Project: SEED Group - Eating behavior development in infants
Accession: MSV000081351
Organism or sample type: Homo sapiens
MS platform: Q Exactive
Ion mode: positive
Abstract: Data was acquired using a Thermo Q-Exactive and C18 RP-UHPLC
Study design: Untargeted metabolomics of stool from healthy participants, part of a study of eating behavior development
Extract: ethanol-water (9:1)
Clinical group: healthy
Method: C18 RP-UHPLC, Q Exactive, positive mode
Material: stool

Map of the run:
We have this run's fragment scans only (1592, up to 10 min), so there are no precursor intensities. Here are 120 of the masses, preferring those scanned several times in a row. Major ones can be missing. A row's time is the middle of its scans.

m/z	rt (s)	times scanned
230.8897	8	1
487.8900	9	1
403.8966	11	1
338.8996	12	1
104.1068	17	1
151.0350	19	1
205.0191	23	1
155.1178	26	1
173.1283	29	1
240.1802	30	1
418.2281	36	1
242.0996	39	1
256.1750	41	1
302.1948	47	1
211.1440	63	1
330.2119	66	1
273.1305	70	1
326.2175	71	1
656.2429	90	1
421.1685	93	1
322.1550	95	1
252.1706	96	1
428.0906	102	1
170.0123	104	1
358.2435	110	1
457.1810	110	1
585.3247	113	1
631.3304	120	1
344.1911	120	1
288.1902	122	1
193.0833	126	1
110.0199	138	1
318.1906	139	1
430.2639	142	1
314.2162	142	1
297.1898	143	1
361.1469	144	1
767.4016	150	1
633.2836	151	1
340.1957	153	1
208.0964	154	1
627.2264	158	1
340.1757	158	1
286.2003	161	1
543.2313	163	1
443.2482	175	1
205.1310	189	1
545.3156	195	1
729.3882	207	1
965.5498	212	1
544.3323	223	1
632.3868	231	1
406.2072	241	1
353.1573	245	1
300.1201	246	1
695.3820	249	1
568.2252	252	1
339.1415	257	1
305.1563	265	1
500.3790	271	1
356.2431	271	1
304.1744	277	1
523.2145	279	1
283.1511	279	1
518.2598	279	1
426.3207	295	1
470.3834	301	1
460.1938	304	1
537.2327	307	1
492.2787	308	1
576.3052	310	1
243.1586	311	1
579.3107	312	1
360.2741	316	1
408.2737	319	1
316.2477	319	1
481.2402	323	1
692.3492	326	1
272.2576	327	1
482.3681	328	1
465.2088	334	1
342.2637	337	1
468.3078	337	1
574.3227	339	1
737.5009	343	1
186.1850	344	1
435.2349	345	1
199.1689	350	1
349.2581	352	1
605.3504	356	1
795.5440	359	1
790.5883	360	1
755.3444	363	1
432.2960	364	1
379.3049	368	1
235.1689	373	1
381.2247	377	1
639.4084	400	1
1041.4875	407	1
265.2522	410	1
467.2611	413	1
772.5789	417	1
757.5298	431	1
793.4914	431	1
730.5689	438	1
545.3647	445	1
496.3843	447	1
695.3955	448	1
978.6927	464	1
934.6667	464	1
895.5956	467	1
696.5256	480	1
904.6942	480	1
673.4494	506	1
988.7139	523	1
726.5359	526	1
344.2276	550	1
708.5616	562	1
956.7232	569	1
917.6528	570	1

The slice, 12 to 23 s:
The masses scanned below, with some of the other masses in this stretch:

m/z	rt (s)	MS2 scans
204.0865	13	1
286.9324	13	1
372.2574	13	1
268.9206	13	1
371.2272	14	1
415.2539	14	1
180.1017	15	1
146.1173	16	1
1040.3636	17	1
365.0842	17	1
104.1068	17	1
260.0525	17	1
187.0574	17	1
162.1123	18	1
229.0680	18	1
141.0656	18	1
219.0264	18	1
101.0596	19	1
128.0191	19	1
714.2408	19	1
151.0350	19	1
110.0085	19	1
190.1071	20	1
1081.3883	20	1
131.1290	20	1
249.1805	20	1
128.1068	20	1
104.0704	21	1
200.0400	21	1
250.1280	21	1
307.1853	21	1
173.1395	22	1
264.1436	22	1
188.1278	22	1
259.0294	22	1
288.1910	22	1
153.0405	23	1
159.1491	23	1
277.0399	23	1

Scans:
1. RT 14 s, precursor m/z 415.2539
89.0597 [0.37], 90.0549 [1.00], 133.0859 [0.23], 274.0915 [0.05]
Composition C18H39O10+; not identified further. A better scan would help confirm this. Some main peaks are unassigned, so the spectrum may be mixed.

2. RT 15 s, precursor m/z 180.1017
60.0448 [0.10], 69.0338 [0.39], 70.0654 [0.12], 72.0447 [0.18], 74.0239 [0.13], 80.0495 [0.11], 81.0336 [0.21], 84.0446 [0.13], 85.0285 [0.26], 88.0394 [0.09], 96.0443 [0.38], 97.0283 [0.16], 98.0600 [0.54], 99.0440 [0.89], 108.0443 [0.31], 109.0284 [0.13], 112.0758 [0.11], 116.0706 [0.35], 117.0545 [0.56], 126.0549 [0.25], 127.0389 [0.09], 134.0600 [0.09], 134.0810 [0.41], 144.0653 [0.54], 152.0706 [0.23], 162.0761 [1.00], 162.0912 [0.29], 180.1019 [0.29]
Ion C10H14NO2+, likely [M+H]+ of C10H13NO2; structure open. Confidence 0.85.
Possible structures for C10H13NO2 [M+H]+ (probability):
phenacetin, CCOc1ccc(NC(C)=O)cc1: 0.17
other: 0.83
Annotated peaks:
60.0448 = C2H6NO+ (C8H8O lost)
69.0338 = C4H5O+ (C6H9NO lost)
70.0654 = C4H8N+ (C6H6O2 lost)
72.0447 = C3H6NO+ (C7H8O lost)
74.0239 = C2H4NO2+ (C8H10 lost)
80.0495 = C5H6N+ (C5H8O2 lost)
81.0336 = C5H5O+ (C5H9NO lost)
84.0446 = C4H6NO+ (C6H8O lost)
85.0285 = C4H5O2+ (C6H9N lost)
88.0394 = C3H6NO2+ (C7H8 lost)
96.0443 = C5H6NO+ (C5H8O lost)
97.0283 = C5H5O2+ (C5H9N lost)
98.0600 = C5H8NO+ (C5H6O lost)
99.0440 = C5H7O2+ (C5H7N lost)
108.0443 = C6H6NO+ (C4H8O lost)
109.0284 = C6H5O2+ (C4H9N lost)
112.0758 = C6H10NO+ (C4H4O lost)
116.0706 = C5H10NO2+ (C5H4 lost)
126.0549 = C6H8NO2+ (C4H6 lost)
134.0600 = C8H8NO+ (C2H6O lost)
152.0706 = C8H10NO2+ (C2H4 lost)
162.0912 = C10H12NO+ (H2O lost)
180.1019 = C10H14NO2+ (precursor)

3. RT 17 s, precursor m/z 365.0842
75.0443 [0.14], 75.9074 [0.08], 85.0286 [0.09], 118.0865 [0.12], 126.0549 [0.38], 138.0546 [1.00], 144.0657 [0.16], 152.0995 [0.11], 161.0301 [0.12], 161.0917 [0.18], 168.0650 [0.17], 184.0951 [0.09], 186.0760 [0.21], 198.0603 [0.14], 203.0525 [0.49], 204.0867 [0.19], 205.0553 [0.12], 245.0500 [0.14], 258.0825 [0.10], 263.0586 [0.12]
Small ions: 161.0917 C6H13N2O3+, 144.0657 C6H10NO3+, 138.0546 C7H8NO2+, 126.0549 C6H8NO2+, 118.0865 C5H12NO2+, 85.0286 C4H5O2+, 75.0443 C3H7O2+. No confident formula. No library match.

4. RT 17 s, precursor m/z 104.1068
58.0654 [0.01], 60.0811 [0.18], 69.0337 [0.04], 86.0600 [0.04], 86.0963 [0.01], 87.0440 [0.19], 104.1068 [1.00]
Composition C5H14NO+; not identified further.

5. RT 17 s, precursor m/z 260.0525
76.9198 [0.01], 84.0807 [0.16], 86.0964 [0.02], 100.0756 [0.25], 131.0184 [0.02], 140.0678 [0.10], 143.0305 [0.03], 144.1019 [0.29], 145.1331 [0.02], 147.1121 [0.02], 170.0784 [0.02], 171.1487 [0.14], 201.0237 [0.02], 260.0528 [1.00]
Reads as inorganic or metal-containing ion. A better scan would help confirm this. Confidence 0.78.

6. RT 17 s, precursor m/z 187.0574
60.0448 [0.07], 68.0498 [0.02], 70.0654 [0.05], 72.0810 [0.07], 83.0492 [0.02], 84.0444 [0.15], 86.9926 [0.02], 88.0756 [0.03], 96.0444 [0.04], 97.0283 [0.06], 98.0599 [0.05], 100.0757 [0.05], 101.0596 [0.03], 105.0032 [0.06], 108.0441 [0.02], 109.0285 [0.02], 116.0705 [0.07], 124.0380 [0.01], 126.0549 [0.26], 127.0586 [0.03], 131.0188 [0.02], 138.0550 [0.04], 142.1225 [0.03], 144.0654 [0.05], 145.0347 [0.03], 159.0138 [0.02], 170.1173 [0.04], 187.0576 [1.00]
Small ions: 108.0441 C6H6NO+, 101.0596 C5H9O2+, 96.0444 C5H6NO+, 84.0444 C4H6NO+, 68.0498 C4H6N+. Often a marker: 84.0444 (glutamate or glutamine fragment); isomers are possible. No confident formula. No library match.

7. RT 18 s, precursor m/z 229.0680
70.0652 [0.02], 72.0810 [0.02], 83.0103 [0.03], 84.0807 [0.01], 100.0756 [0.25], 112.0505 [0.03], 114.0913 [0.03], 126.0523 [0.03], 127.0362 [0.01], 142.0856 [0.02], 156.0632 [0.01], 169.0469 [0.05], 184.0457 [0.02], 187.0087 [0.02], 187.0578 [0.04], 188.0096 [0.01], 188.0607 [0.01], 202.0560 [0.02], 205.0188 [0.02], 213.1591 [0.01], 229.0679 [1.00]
Ion C8H14NaO6+, likely [M+Na]+ of C8H14O6; structure open.

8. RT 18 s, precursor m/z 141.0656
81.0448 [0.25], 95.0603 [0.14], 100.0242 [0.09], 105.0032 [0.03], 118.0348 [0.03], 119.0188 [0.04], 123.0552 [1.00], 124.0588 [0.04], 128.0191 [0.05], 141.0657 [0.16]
Tentatively imidazole propionate, O=C(O)CCc1c[nH]cn1 (C6H8N2O2, [M+H]+). Confidence 0.52. Class: Azoles.
Possible structures for C6H8N2O2 [M+H]+ (probability):
imidazole propionate, O=C(O)CCc1c[nH]cn1: 0.52
2-(1,2-dihydropyrazin-2-yl)acetic acid, O=C(O)CC1C=NC=CN1: 0.05
other: 0.43
Annotated peaks:
81.0448 = C4H5N2+ (C2H4O2 lost)
95.0603 = C5H7N2+ (CH2O2 lost)
123.0552 = C6H7N2O+ (H2O lost)
141.0657 = C6H9N2O2+ (precursor)

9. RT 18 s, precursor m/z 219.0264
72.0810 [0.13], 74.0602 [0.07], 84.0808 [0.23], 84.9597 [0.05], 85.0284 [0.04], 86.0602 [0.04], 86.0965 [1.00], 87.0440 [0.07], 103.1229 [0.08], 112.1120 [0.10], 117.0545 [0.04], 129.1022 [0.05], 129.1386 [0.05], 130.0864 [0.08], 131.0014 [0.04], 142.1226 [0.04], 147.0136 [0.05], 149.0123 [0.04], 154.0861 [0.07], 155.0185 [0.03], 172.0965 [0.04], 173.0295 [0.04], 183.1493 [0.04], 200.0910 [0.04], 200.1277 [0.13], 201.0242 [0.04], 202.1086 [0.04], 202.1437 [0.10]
Small ions: 74.0602 C3H8NO+. No confident formula. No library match.

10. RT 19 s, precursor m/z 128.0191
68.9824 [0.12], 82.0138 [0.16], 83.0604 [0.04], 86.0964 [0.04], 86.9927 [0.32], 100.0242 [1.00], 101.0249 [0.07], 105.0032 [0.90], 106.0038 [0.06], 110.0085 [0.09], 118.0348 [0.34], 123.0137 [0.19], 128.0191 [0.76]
Reads as magnesium adduct ion (MgC3H6NO3+). Confidence 0.73.

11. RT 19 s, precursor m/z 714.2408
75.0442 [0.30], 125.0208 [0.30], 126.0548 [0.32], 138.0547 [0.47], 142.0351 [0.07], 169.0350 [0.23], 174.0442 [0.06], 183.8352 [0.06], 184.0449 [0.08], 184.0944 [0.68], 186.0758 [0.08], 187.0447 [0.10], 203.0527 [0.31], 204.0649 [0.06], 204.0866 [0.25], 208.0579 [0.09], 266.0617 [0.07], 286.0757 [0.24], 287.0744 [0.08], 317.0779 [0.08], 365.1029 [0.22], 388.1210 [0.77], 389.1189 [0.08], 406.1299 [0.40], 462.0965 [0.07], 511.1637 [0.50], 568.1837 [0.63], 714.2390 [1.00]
Tentatively CC(=O)NC1C(O)OC(CO)C(O)C1OC1OC(CO)C(OC2OC(CO)C(O)C(O)C2O)C(OC2OC(C)C(O)C(O)C2O)C1O or a related isomer (C26H45NO20, [M+Na]+). Confidence 0.51. Class: Organooxygen compounds.
Annotated peaks:
75.0442 = C3H7O2+
125.0208 = C4H6NaO3+
126.0548 = C6H8NO2+
138.0547 = C7H8NO2+
142.0351 = C2H8NO6+
169.0350 = C4H9O7+
184.0449 = C4H10NO7+
184.0944 = C7H15NNaO3+
186.0758 = C8H12NO4+
187.0447 = C4H11O8+
203.0527 = C6H12NaO6+
204.0649 = C11H10NO3+
204.0866 = C8H14NO5+
208.0579 = C8H11NNaO4+
286.0757 = C8H16NO10+
287.0744 = C10H16NaO8+
365.1029 = C21H17O6+
388.1210 = C14H23NNaO10+
511.1637 = C18H32NaO15+
568.1837 = C20H35NNaO16+ (C6H10O4 lost)
714.2390 = C26H45NNaO20+ (precursor)

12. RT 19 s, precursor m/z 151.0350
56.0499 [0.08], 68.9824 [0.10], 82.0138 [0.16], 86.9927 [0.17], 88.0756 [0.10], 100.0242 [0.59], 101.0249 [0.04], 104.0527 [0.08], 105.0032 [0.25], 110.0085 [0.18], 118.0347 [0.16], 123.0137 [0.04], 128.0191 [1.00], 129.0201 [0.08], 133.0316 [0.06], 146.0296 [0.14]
Reads as magnesium adduct ion (MgC5H7N2O2+). Confidence 0.79.

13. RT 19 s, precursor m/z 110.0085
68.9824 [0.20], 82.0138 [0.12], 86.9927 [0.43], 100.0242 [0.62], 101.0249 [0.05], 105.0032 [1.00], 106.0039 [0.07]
Reads as magnesium adduct ion (MgC3H4NO2+). Confidence 0.96.

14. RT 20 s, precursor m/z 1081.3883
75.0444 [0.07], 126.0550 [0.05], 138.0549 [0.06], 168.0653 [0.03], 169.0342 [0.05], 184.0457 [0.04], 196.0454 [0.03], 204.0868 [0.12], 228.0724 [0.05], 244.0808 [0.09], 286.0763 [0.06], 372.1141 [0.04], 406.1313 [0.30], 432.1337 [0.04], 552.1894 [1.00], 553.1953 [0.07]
Composition C40H70N2NaO30+; not identified further. Some main peaks are unassigned, so the spectrum may be mixed.

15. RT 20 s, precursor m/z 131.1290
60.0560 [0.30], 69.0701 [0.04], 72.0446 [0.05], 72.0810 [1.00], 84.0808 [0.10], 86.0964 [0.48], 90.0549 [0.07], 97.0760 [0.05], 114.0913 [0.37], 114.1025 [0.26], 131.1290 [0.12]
[M+H]+ of C5H14N4, probably Agmatine, N=C(N)NCCCCN. Confidence 0.89.
Possible structures for C5H14N4 [M+H]+ (probability):
Agmatine, N=C(N)NCCCCN: 0.89
other: 0.11
Annotated peaks:
72.0810 = C4H10N+ from *CCCCN
114.1025 = C5H12N3+ (NH3 lost)
131.1290 = C5H15N4+ (precursor)

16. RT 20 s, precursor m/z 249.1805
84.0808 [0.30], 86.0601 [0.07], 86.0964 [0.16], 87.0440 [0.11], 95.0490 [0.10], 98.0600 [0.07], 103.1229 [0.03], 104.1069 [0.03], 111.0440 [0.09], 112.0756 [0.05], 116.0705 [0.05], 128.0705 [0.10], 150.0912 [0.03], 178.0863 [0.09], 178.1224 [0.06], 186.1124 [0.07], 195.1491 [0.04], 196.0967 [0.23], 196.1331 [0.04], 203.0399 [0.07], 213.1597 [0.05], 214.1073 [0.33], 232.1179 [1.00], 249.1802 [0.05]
Small ions: 87.0440 C4H7O2+, 86.0964 C5H12N+, 86.0601 C4H8NO+, 84.0808 C5H10N+. Often a marker: 86.0964 (leucine or isoleucine immonium), 84.0808 (lysine or pipecolate immonium); isomers are possible. No confident formula. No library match.

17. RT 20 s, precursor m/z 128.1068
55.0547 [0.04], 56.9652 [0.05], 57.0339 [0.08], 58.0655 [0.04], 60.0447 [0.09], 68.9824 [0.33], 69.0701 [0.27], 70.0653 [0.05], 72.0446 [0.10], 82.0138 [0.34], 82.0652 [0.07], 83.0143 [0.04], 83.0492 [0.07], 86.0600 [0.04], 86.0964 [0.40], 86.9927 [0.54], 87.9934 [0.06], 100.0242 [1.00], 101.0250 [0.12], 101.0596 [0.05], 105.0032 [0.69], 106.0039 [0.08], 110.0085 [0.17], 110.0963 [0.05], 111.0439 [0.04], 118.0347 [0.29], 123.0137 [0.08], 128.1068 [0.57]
Tentative composition C7H14NO+. Possibly formed in the source. Some main peaks are unassigned, so the spectrum may be mixed.

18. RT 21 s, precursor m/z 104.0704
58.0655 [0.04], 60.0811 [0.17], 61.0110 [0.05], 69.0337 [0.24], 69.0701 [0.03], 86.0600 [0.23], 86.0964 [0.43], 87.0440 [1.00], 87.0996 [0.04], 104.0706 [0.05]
[M+H]+ of C4H9NO2, probably gamma-Aminobutyric acid, NCCCC(=O)O. Confidence 0.75. Class: Carboxylic acids and derivatives.
Possible structures for C4H9NO2 [M+H]+ (probability):
gamma-Aminobutyric acid, NCCCC(=O)O: 0.75
other: 0.25
Annotated peaks:
60.0811 = C3H10N+ (CO2 lost)
69.0337 = C4H5O+ (H2O + NH3 lost)
86.0600 = C4H8NO+ (H2O lost)
87.0440 = C4H7O2+ (NH3 lost)
104.0706 = C4H10NO2+ (precursor)

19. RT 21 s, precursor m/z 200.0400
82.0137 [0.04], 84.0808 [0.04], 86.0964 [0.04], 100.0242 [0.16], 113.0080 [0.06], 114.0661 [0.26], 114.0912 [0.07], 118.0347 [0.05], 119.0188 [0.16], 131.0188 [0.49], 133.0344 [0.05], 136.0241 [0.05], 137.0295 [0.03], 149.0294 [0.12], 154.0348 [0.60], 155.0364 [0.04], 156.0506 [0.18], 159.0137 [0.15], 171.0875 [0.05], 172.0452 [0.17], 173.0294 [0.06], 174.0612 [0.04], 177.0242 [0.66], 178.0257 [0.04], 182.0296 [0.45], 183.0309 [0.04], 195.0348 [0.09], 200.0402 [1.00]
Neutral losses: H2O to 182.0296, CO to 172.0452, CO2 to 156.0506, CH2O2 to 154.0348. No confident formula. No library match.

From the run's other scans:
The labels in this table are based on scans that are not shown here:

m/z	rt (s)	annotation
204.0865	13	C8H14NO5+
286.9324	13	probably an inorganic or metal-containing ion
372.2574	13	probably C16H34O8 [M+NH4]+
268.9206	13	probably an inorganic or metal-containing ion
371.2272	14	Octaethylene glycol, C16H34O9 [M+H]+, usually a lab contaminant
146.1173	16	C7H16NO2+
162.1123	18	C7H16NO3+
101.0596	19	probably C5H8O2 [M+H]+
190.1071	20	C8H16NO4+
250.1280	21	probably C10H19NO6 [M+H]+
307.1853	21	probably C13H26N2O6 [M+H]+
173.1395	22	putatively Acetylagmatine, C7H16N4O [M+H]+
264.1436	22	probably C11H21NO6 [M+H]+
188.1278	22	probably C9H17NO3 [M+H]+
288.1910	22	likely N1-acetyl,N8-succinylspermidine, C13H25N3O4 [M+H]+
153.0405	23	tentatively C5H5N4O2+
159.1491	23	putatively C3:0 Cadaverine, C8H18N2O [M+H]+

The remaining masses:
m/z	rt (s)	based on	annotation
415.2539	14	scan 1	probably C18H39O10+ (the spectrum may be mixed)
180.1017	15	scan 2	probably C10H13NO2 [M+H]+
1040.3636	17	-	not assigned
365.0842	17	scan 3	not assigned
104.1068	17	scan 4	probably C5H14NO+
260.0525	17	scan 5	probably an inorganic or metal-containing ion
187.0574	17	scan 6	not assigned
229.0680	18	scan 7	probably C8H14O6 [M+Na]+
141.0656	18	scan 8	tentatively imidazole propionate, C6H8N2O2 [M+H]+
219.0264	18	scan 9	not assigned
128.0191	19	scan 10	probably a magnesium adduct ion
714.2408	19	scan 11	tentatively CC(=O)NC1C(O)OC(CO)C(O)C1OC1OC(CO)C(OC2OC(CO)C(O)C(O)C2O)C(OC2OC(C)C(O)C(O)C2O)C1O or an isomer, C26H45NO20 [M+Na]+
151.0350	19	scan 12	probably a magnesium adduct ion
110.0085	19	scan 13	probably a magnesium adduct ion
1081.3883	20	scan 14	probably C40H70N2NaO30+ (the spectrum may be mixed)
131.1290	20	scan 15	likely Agmatine, C5H14N4 [M+H]+
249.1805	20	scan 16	not assigned
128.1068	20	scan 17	tentatively C7H14NO+ (the spectrum may be mixed)
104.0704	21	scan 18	likely gamma-Aminobutyric acid, C4H9NO2 [M+H]+
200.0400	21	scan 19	not assigned
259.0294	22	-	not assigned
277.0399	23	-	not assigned